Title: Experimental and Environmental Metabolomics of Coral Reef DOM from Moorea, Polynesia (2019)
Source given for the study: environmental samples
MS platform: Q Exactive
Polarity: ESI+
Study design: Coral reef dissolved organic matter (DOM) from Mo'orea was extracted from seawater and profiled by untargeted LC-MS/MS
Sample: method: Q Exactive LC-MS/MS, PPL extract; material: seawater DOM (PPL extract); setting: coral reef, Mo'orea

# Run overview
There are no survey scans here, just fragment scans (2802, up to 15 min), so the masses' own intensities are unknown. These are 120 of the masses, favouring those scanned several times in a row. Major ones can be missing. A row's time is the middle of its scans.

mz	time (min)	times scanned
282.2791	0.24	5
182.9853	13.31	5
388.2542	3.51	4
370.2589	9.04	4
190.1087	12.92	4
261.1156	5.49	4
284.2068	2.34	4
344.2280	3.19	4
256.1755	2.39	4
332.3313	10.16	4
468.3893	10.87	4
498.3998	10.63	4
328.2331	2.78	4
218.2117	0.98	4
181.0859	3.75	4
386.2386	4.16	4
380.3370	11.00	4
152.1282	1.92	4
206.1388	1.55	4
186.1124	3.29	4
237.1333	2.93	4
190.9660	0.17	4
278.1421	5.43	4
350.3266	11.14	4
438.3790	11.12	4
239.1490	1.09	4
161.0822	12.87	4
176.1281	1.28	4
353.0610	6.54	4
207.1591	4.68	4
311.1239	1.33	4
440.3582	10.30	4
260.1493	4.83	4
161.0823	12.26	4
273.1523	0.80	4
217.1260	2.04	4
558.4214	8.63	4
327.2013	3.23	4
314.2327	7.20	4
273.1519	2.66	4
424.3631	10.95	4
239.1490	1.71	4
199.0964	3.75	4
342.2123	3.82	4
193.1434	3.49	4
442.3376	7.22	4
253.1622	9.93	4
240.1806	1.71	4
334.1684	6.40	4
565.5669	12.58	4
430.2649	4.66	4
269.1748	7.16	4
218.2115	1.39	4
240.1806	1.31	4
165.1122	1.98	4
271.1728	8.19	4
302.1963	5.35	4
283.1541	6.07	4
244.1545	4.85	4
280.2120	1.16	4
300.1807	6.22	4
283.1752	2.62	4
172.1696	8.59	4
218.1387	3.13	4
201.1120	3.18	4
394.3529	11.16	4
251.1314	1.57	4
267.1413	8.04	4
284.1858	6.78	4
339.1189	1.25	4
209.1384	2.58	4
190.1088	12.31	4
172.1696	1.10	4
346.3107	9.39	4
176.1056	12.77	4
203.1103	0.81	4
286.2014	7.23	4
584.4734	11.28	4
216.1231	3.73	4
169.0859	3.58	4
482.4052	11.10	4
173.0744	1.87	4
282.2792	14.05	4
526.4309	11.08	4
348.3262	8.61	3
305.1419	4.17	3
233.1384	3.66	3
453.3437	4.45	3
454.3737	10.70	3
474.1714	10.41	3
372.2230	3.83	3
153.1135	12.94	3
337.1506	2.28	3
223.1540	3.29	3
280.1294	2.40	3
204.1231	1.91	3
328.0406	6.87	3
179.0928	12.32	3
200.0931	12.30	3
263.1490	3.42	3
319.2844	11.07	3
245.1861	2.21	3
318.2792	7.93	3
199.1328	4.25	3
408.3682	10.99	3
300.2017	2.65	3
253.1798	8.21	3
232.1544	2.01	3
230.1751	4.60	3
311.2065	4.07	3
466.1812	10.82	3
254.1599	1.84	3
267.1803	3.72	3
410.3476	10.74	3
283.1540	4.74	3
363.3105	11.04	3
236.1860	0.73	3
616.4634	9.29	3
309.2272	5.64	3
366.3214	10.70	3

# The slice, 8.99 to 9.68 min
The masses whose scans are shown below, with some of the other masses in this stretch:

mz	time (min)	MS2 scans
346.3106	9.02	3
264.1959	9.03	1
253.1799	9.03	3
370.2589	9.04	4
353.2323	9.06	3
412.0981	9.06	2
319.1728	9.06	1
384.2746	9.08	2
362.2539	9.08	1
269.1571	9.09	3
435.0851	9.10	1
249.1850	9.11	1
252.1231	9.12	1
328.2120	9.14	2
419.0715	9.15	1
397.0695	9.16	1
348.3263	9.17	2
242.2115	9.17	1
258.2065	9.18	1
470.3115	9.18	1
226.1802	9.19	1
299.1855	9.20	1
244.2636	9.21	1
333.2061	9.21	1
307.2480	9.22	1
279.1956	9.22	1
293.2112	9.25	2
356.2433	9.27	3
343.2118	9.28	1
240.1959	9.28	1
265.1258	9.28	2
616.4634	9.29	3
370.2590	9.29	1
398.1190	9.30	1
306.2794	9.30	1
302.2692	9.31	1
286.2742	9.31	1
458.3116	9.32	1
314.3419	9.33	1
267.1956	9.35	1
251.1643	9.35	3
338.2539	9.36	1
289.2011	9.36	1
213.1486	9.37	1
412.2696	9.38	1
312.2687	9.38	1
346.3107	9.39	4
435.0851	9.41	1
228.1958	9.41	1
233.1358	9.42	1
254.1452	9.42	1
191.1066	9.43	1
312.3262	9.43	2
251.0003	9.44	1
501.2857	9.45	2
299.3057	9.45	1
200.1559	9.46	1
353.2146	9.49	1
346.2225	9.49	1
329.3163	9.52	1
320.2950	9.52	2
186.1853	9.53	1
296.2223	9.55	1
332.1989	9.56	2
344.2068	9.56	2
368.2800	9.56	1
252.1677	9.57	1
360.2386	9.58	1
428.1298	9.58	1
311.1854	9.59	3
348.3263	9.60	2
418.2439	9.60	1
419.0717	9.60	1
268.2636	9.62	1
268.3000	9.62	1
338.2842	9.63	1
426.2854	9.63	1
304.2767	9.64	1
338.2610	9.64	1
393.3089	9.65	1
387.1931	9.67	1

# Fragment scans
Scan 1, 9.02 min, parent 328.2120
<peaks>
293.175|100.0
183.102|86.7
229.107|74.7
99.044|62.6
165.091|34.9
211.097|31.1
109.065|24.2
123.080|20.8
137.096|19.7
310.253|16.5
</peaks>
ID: Best ion formula, uncertain: C17H30NO5+. This scan alone may not settle the call.
Assigned peaks:
m/z 99.044 C5H7O2+
m/z 109.065 C7H9O+
m/z 137.096 C9H13O+
m/z 165.091 C10H13O2+
m/z 183.102 C10H15O3+
m/z 211.097 C11H15O4+
m/z 229.107 C11H17O5+ (C6H13N lost)
m/z 293.175 C17H25O4+ (H2O + NH3 lost)

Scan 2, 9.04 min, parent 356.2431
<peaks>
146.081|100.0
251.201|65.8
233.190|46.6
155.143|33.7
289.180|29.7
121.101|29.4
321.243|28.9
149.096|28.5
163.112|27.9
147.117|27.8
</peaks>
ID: Best ion formula, uncertain: C19H34NO5+.
Assigned peaks:
m/z 121.101 C9H13+
m/z 147.117 C11H15+
m/z 149.096 C10H13O+
m/z 155.143 C10H19O+
m/z 163.112 C11H15O+
m/z 233.190 C16H25O+
m/z 251.201 C16H27O2+
m/z 289.180 C18H25O3+

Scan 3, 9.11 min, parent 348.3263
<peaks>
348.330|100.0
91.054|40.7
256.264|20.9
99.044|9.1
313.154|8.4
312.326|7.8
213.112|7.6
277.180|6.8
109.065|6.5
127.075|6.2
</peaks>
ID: Small ions: 127.075 C7H11O2+, 109.065 C7H9O+, 99.044 C5H7O2+, 91.054 C7H7+. Ranked ion formulas (unconfirmed): C23H42NO+, score 0.26.

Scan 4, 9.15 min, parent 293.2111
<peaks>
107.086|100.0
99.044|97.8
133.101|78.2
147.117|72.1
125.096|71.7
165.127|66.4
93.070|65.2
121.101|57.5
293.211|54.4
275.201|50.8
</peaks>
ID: The ion is C18H29O3+.
Assigned peaks:
m/z 93.070 C7H9+
m/z 99.044 C5H7O2+
m/z 107.086 C8H11+
m/z 121.101 C9H13+
m/z 125.096 C8H13O+
m/z 133.101 C10H13+
m/z 147.117 C11H15+
m/z 165.127 C11H17O+
m/z 275.201 C18H27O2+ (H2O lost)
m/z 293.211 C18H29O3+ precursor

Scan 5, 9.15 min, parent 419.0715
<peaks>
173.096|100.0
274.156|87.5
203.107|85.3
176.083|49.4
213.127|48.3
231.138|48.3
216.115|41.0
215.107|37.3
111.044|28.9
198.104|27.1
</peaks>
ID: Small ions: 111.044 C6H7O2+.

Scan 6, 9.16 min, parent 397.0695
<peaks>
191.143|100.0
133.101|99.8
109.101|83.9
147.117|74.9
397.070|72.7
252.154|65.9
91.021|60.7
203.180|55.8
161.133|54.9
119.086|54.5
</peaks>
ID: Ranked ion formulas (unconfirmed): C16H22BrN4OS+, score 0.50. If right, neutral C16H21BrN4OS, [M+H]+. If C16H22BrN4OS+: peaks explained: 191.143 C13H19O+, 161.133 C12H17+, 147.117 C11H15+, 133.101 C10H13+, 119.086 C9H11+, 109.101 C8H13+, 91.021 C3H7OS+.

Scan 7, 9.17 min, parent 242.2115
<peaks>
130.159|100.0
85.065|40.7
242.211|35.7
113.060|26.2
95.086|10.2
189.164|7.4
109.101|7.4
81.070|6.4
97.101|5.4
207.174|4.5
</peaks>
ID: C14H28NO2+; most likely C14H27NO2 as [M+H]+. No structure assigned.
Assigned peaks:
m/z 81.070 C6H9+
m/z 85.065 C5H9O+
m/z 95.086 C7H11+
m/z 97.101 C7H13+
m/z 109.101 C8H13+
m/z 113.060 C6H9O2+
m/z 130.159 C8H20N+
m/z 189.164 C14H21+ (2 H2O + NH3 lost)
m/z 207.174 C14H23O+ (H2O + NH3 lost)
m/z 242.211 C14H28NO2+ precursor

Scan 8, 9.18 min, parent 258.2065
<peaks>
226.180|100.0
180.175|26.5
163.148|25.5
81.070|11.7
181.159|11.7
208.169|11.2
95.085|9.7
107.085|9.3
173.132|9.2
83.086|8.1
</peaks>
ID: C14H28NO3+; most likely C14H27NO3 as [M+H]+. No structure assigned.
Possible structures for C14H27NO3 [M+H]+ (probability):
9% COC(=O)CCCCCCCCCCCC(N)=O (in silico)
3% 14-amino-14-oxotetradecanoic acid, NC(=O)CCCCCCCCCCCCC(=O)O (in silico)
88% none of these
Assigned peaks:
m/z 81.070 C6H9+
m/z 83.086 C6H11+
m/z 95.085 C7H11+
m/z 107.085 C8H11+
m/z 163.148 C12H19+
m/z 173.132 C13H17+
m/z 180.175 C12H22N+ (C2H6O3 lost)
m/z 181.159 C12H21O+ (C2H7NO2 lost)
m/z 208.169 C13H22NO+
m/z 226.180 C13H24NO2+ (CH4O lost)

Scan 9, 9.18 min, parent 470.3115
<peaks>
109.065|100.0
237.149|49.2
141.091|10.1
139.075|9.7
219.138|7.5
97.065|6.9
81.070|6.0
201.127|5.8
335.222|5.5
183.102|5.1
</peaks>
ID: Best ion formula, uncertain: C25H44NO7+.
Assigned peaks:
m/z 81.070 C6H9+
m/z 97.065 C6H9O+
m/z 109.065 C7H9O+
m/z 139.075 C8H11O2+
m/z 141.091 C8H13O2+
m/z 183.102 C10H15O3+
m/z 201.127 C14H17O+
m/z 219.138 C14H19O2+
m/z 237.149 C14H21O3+
m/z 335.222 C20H31O4+

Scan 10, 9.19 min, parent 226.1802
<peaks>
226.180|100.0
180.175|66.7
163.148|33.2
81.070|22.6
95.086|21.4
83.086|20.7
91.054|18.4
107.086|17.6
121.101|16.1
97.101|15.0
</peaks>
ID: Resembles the [M+H-H2O]+ spectrum of Brassylic acid (O=C(O)CCCCCCCCCCCC(=O)O, m/z 227.1642); the precursor differs by +HN -O. (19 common, 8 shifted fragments) Ion formula C13H24NO2+. Treat the relationship as a lead only.
Assigned peaks:
m/z 81.070 C6H9+
m/z 83.086 C6H11+
m/z 91.054 C7H7+
m/z 95.086 C7H11+
m/z 97.101 C7H13+
m/z 107.086 C8H11+
m/z 121.101 C9H13+
m/z 163.148 C12H19+ (CH5NO2 lost)
m/z 180.175 C12H22N+ (CH2O2 lost)
m/z 226.180 C13H24NO2+ precursor

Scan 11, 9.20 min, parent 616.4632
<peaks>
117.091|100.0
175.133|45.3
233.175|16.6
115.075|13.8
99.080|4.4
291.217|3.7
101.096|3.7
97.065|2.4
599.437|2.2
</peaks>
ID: PPG (10), CC(O)COC(C)COC(C)COC(C)COC(C)COC(C)COC(C)COC(C)COC(C)COC(C)CO or a close isomer (C30H62O11, [M+NH4]+).
Possible structures for C30H62O11 [M+NH4]+ (probability):
48% PPG (10), CC(O)COC(C)COC(C)COC(C)COC(C)COC(C)COC(C)COC(C)COC(C)COC(C)CO
10% CC(O)COC(C)COC(C)COC(C)COC(C)COCC(C)OCC(C)OCC(C)OCC(C)OCC(C)O
42% none of these
Assigned peaks:
m/z 99.080 C6H11O+
m/z 115.075 C6H11O2+
m/z 117.091 C6H13O2+
m/z 175.133 C9H19O3+
m/z 233.175 C12H25O4+

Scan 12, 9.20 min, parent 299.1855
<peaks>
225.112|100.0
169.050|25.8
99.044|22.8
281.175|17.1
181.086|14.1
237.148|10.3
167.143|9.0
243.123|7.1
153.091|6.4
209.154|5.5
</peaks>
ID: The ion is C16H27O5+.
Assigned peaks:
m/z 99.044 C5H7O2+
m/z 153.091 C9H13O2+
m/z 167.143 C11H19O+
m/z 169.050 C8H9O4+
m/z 181.086 C10H13O3+
m/z 209.154 C13H21O2+ (C3H6O3 lost)
m/z 225.112 C12H17O4+ (C4H10O lost)
m/z 237.148 C14H21O3+ (C2H6O2 lost)
m/z 243.123 C12H19O5+ (C4H8 lost)
m/z 281.175 C16H25O4+ (H2O lost)

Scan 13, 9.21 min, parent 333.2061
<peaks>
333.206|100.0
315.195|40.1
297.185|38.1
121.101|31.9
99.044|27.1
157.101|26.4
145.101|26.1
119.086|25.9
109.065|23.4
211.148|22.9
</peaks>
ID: The ion is C20H29O4+.
Assigned peaks:
m/z 99.044 C5H7O2+
m/z 109.065 C7H9O+
m/z 119.086 C9H11+
m/z 121.101 C9H13+
m/z 145.101 C11H13+
m/z 157.101 C12H13+
m/z 211.148 C16H19+
m/z 297.185 C20H25O2+ (2 H2O lost)
m/z 315.195 C20H27O3+ (H2O lost)
m/z 333.206 C20H29O4+ precursor

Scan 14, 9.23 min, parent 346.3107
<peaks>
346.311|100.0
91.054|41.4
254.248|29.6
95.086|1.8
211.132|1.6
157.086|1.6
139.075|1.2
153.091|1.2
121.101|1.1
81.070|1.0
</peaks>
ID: Tentatively CC(=O)CCCCCCCCCCCC[N+](C)(C)Cc1ccccc1 or a related isomer (C23H40NO, [M]+).
Assigned peaks:
m/z 91.054 C7H7+
m/z 95.086 C7H11+
m/z 254.248 C16H32NO+ (C7H8 lost)
m/z 346.311 C23H40NO+ precursor

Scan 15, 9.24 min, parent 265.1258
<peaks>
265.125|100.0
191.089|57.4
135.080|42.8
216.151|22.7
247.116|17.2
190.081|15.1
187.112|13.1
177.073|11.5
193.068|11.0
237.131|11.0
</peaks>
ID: Best ion formula, uncertain: C15H21O2S+.
Assigned peaks:
m/z 135.080 C9H11O+
m/z 177.073 C11H13S+ (C4H8O2 lost)
m/z 187.112 C13H15O+ (C2H6OS lost)
m/z 190.081 C12H14S+•
m/z 191.089 C12H15S+ (C3H6O2 lost)
m/z 193.068 C11H13OS+ (C4H8O lost)
m/z 216.151 C15H20O+•
m/z 237.131 C14H21OS+ (CO lost)
m/z 247.116 C15H19OS+ (H2O lost)
m/z 265.125 C15H21O2S+ precursor

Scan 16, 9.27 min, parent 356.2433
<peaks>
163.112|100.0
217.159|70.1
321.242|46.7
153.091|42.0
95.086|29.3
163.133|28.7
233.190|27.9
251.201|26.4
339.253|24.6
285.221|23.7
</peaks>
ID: C19H34NO5+; most likely C19H30O5 as [M+NH4]+. No structure assigned.
Assigned peaks:
m/z 95.086 C7H11+
m/z 153.091 C9H13O2+
m/z 163.112 C11H15O+
m/z 163.133 C8H19O3+
m/z 233.190 C16H25O+
m/z 251.201 C16H27O2+

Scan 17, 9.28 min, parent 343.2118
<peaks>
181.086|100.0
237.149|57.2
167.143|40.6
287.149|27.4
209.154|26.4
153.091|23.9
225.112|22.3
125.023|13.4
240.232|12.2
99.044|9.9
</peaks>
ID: C18H31O6+; most likely C18H30O6 as [M+H]+. No structure assigned.
Assigned peaks:
m/z 99.044 C5H7O2+
m/z 125.023 C6H5O3+
m/z 153.091 C9H13O2+
m/z 167.143 C11H19O+
m/z 181.086 C10H13O3+
m/z 209.154 C13H21O2+
m/z 225.112 C12H17O4+
m/z 237.149 C14H21O3+
m/z 287.149 C14H23O6+ (C4H8 lost)

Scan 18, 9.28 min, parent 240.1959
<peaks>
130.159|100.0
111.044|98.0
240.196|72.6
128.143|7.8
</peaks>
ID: C14H26NO2+; most likely C14H25NO2 as [M+H]+. No structure assigned.
Possible structures for C14H25NO2 [M+H]+ (probability):
45% [5-[(octylamino)methyl]furan-2-yl]methanol, CCCCCCCCNCc1ccc(CO)o1
24% [5-[(dibutylamino)methyl]furan-2-yl]methanol, CCCCN(CCCC)Cc1ccc(CO)o1
4% [5-[[bis(2-methylpropyl)amino]methyl]furan-2-yl]methanol, CC(C)CN(Cc1ccc(CO)o1)CC(C)C
27% none of these
Assigned peaks:
m/z 111.044 C6H7O2+
m/z 128.143 C8H18N+
m/z 130.159 C8H20N+
m/z 240.196 C14H26NO2+ precursor

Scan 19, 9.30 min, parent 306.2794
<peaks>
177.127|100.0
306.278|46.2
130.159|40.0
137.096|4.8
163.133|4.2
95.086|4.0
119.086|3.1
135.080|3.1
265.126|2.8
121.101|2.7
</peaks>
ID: C20H36NO+; most likely C20H35NO as [M+H]+. No structure assigned.
Possible structures for C20H35NO [M+H]+ (probability):
38% 2-tert-butyl-6-[(dibutylamino)methyl]-4-methylphenol, CCCCN(CCCC)Cc1cc(C)cc(C(C)(C)C)c1O
62% none of these
Assigned peaks:
m/z 130.159 C8H20N+
m/z 137.096 C9H13O+
m/z 177.127 C12H17O+
m/z 306.278 C20H36NO+ precursor

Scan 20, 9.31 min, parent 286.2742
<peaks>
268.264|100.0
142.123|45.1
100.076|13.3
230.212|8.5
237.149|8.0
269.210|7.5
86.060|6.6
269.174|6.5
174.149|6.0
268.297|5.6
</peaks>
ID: C17H36NO2+; most likely C17H35NO2 as [M+H]+. No structure assigned.
Assigned peaks:
m/z 86.060 C4H8NO+
m/z 100.076 C5H10NO+
m/z 142.123 C8H16NO+
m/z 174.149 C9H20NO2+
m/z 230.212 C13H28NO2+ (C4H8 lost)
m/z 268.264 C17H34NO+ (H2O lost)

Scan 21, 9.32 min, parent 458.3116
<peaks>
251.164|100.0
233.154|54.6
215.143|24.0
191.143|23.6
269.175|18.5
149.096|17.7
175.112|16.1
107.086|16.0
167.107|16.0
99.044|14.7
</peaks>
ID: C24H44NO7+; most likely C24H40O7 as [M+NH4]+. No structure assigned.
Assigned peaks:
m/z 99.044 C5H7O2+
m/z 107.086 C8H11+
m/z 149.096 C10H13O+
m/z 167.107 C10H15O2+
m/z 175.112 C12H15O+
m/z 191.143 C13H19O+
m/z 215.143 C15H19O+
m/z 233.154 C15H21O2+
m/z 251.164 C15H23O3+
m/z 269.175 C15H25O4+

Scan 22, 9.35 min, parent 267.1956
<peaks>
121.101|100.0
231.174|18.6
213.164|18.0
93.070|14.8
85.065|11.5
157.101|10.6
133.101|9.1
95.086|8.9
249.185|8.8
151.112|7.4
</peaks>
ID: The ion is C16H27O3+.
Assigned peaks:
m/z 85.065 C5H9O+
m/z 93.070 C7H9+
m/z 95.086 C7H11+
m/z 121.101 C9H13+
m/z 133.101 C10H13+
m/z 151.112 C10H15O+
m/z 213.164 C16H21+ (3 H2O lost)
m/z 231.174 C16H23O+ (2 H2O lost)
m/z 249.185 C16H25O2+ (H2O lost)

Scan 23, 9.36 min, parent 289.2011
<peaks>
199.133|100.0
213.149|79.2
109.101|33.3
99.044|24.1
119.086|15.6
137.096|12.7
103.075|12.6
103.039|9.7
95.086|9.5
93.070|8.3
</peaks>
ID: C15H29O5+; most likely C15H28O5 as [M+H]+. No structure assigned.
Assigned peaks:
m/z 93.070 C7H9+
m/z 95.086 C7H11+
m/z 99.044 C5H7O2+
m/z 103.039 C4H7O3+
m/z 103.075 C5H11O2+
m/z 109.101 C8H13+
m/z 119.086 C9H11+
m/z 137.096 C9H13O+
m/z 199.133 C11H19O3+ (C4H10O2 lost)
m/z 213.149 C12H21O3+ (C3H8O2 lost)

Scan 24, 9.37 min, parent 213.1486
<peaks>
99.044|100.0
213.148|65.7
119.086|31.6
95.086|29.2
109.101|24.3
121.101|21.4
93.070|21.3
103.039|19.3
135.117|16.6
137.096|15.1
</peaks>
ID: The ion is C12H21O3+.
Assigned peaks:
m/z 93.070 C7H9+
m/z 95.086 C7H11+
m/z 99.044 C5H7O2+
m/z 103.039 C4H7O3+
m/z 109.101 C8H13+
m/z 119.086 C9H11+
m/z 121.101 C9H13+ (C3H8O3 lost)
m/z 135.117 C10H15+ (C2H6O3 lost)
m/z 137.096 C9H13O+ (C3H8O2 lost)
m/z 213.148 C12H21O3+ precursor

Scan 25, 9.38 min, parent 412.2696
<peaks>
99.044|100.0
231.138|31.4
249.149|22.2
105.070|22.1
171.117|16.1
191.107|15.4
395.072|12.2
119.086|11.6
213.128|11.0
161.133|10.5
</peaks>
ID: C22H38NO6+; most likely C22H34O6 as [M+NH4]+. No structure assigned.
Assigned peaks:
m/z 99.044 C5H7O2+
m/z 105.070 C8H9+
m/z 119.086 C9H11+
m/z 161.133 C12H17+
m/z 171.117 C13H15+
m/z 191.107 C12H15O2+
m/z 213.128 C15H17O+
m/z 249.149 C15H21O3+

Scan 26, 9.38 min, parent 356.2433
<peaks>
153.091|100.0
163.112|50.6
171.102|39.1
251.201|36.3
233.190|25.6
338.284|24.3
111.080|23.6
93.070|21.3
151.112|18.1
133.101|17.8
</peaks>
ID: C19H34NO5+; most likely C19H30O5 as [M+NH4]+. No structure assigned.
Assigned peaks:
m/z 93.070 C7H9+
m/z 111.080 C7H11O+
m/z 133.101 C10H13+
m/z 151.112 C10H15O+
m/z 153.091 C9H13O2+
m/z 163.112 C11H15O+
m/z 171.102 C9H15O3+
m/z 233.190 C16H25O+
m/z 251.201 C16H27O2+

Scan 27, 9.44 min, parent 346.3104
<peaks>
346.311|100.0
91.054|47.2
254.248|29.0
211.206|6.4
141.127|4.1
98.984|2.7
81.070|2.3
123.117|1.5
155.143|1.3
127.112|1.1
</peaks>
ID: C23H40NO+; most likely C23H40NO as [M]+. No structure assigned.
Possible structures for C23H40NO [M]+ (probability):
6% CC(=O)CCCCCCCCCCCC[N+](C)(C)Cc1ccccc1
4% CCCCCCCCCCCC(=O)CC[N+](C)(C)Cc1ccccc1 (in silico)
3% CCCCCCCCC(=O)CCCCC[N+](C)(C)Cc1ccccc1 (in silico)
87% none of these
Assigned peaks:
m/z 81.070 C6H9+
m/z 91.054 C7H7+
m/z 141.127 C9H17O+
m/z 211.206 C14H27O+
m/z 254.248 C16H32NO+ (C7H8 lost)
m/z 346.311 C23H40NO+ precursor

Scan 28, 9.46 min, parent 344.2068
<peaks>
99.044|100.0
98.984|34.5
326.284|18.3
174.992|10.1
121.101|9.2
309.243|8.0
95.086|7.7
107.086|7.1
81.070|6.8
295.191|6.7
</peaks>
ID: Best ion formula, uncertain: C17H30NO6+.
Assigned peaks:
m/z 81.070 C6H9+
m/z 95.086 C7H11+
m/z 99.044 C5H7O2+
m/z 107.086 C8H11+
m/z 121.101 C9H13+

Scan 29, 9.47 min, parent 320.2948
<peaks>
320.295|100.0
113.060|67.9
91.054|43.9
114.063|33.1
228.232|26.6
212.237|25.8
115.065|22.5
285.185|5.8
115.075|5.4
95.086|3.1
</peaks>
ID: The ion is C21H38NO+.

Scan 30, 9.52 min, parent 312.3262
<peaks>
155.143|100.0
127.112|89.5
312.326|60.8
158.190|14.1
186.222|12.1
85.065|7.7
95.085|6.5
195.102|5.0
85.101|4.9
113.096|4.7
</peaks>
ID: The ion is C20H42NO+. May be an in-source fragment.
Assigned peaks:
m/z 85.065 C5H9O+
m/z 85.101 C6H13+
m/z 95.085 C7H11+
m/z 113.096 C7H13O+
m/z 127.112 C8H15O+
m/z 155.143 C10H19O+
m/z 158.190 C10H24N+
m/z 186.222 C12H28N+
m/z 312.326 C20H42NO+ precursor

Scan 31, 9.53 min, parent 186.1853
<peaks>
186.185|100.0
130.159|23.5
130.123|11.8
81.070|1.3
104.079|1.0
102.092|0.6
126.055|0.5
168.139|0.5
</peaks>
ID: C11H24NO+; most likely C11H23NO as [M+H]+. No structure assigned. Likely class: Carboxylic acids and derivatives.
Possible structures for C11H23NO [M+H]+ (probability):
20% N,N-dibutylpropanamide, CCCCN(CCCC)C(=O)CC
80% none of these
Assigned peaks:
m/z 81.070 C6H9+
m/z 130.123 C7H16NO+ (C4H8 lost)
m/z 130.159 C8H20N+ (C3H4O lost)
m/z 186.185 C11H24NO+ precursor

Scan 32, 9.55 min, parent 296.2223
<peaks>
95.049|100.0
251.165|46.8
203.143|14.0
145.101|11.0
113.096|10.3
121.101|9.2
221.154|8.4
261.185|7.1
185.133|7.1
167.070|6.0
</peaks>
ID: The ion is C17H30NO3+.
Assigned peaks:
m/z 95.049 C6H7O+
m/z 113.096 C7H13O+
m/z 121.101 C9H13+
m/z 145.101 C11H13+
m/z 167.070 C9H11O3+
m/z 185.133 C14H17+
m/z 203.143 C14H19O+
m/z 221.154 C14H21O2+ (C3H9NO lost)
m/z 261.185 C17H25O2+ (H2O + NH3 lost)

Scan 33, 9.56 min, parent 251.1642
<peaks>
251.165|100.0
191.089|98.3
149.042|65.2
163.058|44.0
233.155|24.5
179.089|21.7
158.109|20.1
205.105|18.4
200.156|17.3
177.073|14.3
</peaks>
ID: Best ion formula, uncertain: C15H23O3+. This scan alone may not settle the call. Much of the strong signal is not assigned to this ion.

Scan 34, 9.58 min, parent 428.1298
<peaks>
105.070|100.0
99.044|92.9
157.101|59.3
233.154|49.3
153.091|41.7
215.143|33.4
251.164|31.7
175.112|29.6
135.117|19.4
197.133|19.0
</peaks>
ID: Ranked ion formulas (unconfirmed): C17H22N3O10+, score 0.88. If right, neutral C17H21N3O10, [M+H]+. If C17H22N3O10+: assigned product ions: 233.154 C15H21O2+, 215.143 C15H19O+, 197.133 C15H17+, 175.112 C12H15O+, 157.101 C12H13+, 153.091 C9H13O2+, 135.117 C10H15+, 105.070 C8H9+, 99.044 C5H7O2+.

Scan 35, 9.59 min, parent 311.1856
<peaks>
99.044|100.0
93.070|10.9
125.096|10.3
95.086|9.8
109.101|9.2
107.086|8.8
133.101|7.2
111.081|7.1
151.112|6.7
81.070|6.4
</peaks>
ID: The ion is C17H27O5+. This scan alone may not settle the call.
Assigned peaks:
m/z 81.070 C6H9+
m/z 93.070 C7H9+
m/z 95.086 C7H11+
m/z 99.044 C5H7O2+
m/z 107.086 C8H11+
m/z 109.101 C8H13+
m/z 111.081 C7H11O+
m/z 125.096 C8H13O+
m/z 133.101 C10H13+
m/z 151.112 C10H15O+

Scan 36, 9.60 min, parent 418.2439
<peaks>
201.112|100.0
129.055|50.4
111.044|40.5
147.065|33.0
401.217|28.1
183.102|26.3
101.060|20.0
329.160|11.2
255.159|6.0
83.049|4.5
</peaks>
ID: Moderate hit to (AA-BD)2 cylic, O=C1CCCCC(=O)OCCCCOC(=O)CCCCC(=O)OCCCCO1; C20H32O8 as [M+NH4]+. The formula is firmer than the structure.
Assigned peaks:
m/z 83.049 C5H7O+
m/z 101.060 C5H9O2+
m/z 111.044 C6H7O2+
m/z 129.055 C6H9O3+
m/z 147.065 C6H11O4+
m/z 183.102 C10H15O3+
m/z 201.112 C10H17O4+
m/z 255.159 C14H23O4+
m/z 401.217 C20H33O8+ (NH3 lost)

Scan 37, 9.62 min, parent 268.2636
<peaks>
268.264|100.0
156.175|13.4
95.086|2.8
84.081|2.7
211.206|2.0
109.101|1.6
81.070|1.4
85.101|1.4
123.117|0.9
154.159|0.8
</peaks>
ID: The ion is C17H34NO+.
Assigned peaks:
m/z 81.070 C6H9+
m/z 84.081 C5H10N+
m/z 85.101 C6H13+
m/z 95.086 C7H11+
m/z 109.101 C8H13+
m/z 123.117 C9H15+
m/z 154.159 C10H20N+
m/z 156.175 C10H22N+
m/z 211.206 C14H27O+ (C3H7N lost)
m/z 268.264 C17H34NO+ precursor

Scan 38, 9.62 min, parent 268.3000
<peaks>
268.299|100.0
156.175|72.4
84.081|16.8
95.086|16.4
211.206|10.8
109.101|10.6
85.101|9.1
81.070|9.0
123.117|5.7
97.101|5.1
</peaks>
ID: The ion is C18H38N+.
Assigned peaks:
m/z 81.070 C6H9+
m/z 84.081 C5H10N+
m/z 85.101 C6H13+
m/z 95.086 C7H11+
m/z 97.101 C7H13+
m/z 109.101 C8H13+
m/z 123.117 C9H15+
m/z 156.175 C10H22N+
m/z 268.299 C18H38N+ precursor

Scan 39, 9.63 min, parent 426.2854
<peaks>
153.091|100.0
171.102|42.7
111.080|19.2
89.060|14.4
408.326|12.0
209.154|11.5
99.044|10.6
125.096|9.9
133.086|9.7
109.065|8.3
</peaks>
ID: C23H40NO6+; most likely C23H36O6 as [M+NH4]+. No structure assigned.
Assigned peaks:
m/z 99.044 C5H7O2+
m/z 109.065 C7H9O+
m/z 111.080 C7H11O+
m/z 125.096 C8H13O+
m/z 153.091 C9H13O2+
m/z 171.102 C9H15O3+
m/z 209.154 C13H21O2+

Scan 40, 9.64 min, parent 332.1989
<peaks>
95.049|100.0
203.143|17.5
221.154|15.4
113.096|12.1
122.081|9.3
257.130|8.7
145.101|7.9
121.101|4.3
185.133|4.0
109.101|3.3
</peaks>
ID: Best ion formula, uncertain: C18H31KNO2+. Another ion of the same compound would help confirm this.
Assigned peaks:
m/z 95.049 C6H7O+
m/z 113.096 C7H13O+
m/z 121.101 C9H13+
m/z 145.101 C11H13+
m/z 203.143 C14H19O+
m/z 221.154 C14H21O2+
m/z 257.130 C15H22KO+ (C3H9NO lost)

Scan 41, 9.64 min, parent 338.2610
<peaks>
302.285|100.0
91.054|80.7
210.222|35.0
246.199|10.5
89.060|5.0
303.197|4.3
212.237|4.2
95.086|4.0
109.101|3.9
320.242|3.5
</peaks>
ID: The ion is C21H37ClN+.
Assigned peaks:
m/z 91.054 C7H7+
m/z 210.222 C14H28N+
m/z 212.237 C14H30N+
m/z 246.199 C14H29ClN+ (C7H8 lost)
m/z 302.285 C21H36N+ (HCl lost)

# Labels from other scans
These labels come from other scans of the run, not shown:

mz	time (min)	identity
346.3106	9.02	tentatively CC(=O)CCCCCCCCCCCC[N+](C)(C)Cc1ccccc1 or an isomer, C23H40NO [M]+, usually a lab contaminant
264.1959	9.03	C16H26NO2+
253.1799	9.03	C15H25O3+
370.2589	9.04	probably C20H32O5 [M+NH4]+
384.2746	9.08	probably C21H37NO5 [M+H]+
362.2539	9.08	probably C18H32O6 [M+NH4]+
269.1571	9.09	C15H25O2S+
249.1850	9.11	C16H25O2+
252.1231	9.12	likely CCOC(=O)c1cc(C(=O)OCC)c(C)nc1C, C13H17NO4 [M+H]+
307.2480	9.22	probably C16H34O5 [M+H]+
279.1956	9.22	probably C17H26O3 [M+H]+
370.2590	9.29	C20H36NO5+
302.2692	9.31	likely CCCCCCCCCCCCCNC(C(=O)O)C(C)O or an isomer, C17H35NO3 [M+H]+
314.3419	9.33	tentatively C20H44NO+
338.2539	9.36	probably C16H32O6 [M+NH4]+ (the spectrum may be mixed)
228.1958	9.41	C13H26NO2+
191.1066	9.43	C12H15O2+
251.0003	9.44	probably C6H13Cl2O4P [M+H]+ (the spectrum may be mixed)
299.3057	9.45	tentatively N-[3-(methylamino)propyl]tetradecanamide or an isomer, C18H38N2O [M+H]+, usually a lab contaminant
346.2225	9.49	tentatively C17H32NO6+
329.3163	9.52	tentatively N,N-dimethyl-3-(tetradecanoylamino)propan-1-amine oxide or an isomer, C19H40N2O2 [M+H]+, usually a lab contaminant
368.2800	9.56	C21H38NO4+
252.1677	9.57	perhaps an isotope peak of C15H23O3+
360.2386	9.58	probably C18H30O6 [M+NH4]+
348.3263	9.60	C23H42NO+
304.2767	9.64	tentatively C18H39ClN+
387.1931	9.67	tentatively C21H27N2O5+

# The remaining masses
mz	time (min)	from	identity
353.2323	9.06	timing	probably [M+H]+ of the molecule that gives 370.2589 (C20H32O5)
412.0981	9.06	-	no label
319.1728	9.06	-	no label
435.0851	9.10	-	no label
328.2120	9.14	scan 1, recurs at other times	tentatively C17H30NO5+ (perhaps background, or a peak's tail)
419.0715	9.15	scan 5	no label
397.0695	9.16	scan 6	no label
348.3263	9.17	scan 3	no label
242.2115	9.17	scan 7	probably C14H27NO2 [M+H]+
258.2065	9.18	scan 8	probably C14H27NO3 [M+H]+
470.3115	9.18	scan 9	tentatively C25H44NO7+
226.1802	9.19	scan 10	C13H24NO2+
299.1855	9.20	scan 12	C16H27O5+
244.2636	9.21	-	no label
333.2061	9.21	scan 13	C20H29O4+
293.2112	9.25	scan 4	C18H29O3+
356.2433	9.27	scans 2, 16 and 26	probably C19H30O5 [M+NH4]+
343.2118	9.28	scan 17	probably C18H30O6 [M+H]+
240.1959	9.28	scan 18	probably C14H25NO2 [M+H]+
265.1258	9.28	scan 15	tentatively C15H21O2S+
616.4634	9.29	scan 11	PPG (10) or an isomer, C30H62O11 [M+NH4]+, usually a lab contaminant
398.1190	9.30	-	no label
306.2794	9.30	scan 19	probably C20H35NO [M+H]+
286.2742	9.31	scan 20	probably C17H35NO2 [M+H]+
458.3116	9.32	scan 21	probably C24H40O7 [M+NH4]+
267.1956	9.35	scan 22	C16H27O3+
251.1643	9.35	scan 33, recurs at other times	tentatively C15H23O3+ (the spectrum may be mixed) (perhaps background, or a peak's tail)
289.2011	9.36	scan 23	probably C15H28O5 [M+H]+
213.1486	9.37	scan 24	C12H21O3+
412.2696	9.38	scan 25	probably C22H34O6 [M+NH4]+
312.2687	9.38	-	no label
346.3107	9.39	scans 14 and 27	tentatively CC(=O)CCCCCCCCCCCC[N+](C)(C)Cc1ccccc1 or an isomer, C23H40NO [M]+, usually a lab contaminant
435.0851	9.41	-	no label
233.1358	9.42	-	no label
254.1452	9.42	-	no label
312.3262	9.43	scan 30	C20H42NO+
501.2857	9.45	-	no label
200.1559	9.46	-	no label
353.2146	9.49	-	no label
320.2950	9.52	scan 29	probably C21H38NO+
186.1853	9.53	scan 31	probably C11H23NO [M+H]+
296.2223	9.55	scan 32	C17H30NO3+
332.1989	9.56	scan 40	tentatively C18H31KNO2+
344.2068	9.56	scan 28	tentatively C17H30NO6+
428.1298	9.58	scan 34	no label
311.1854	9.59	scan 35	probably C17H27O5+
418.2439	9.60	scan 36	tentatively (AA-BD)2 cylic or an isomer, C20H32O8 [M+NH4]+, usually a lab contaminant
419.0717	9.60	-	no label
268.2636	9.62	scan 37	C17H34NO+
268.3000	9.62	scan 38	C18H38N+
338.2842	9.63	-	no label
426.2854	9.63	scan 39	probably C23H36O6 [M+NH4]+
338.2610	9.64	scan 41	C21H37ClN+
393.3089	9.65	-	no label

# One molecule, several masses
- At 9.04 min, 2 masses probably come from one molecule, C20H32O5: 370.2589 [M+NH4]+ and 353.2323 [M+H]+.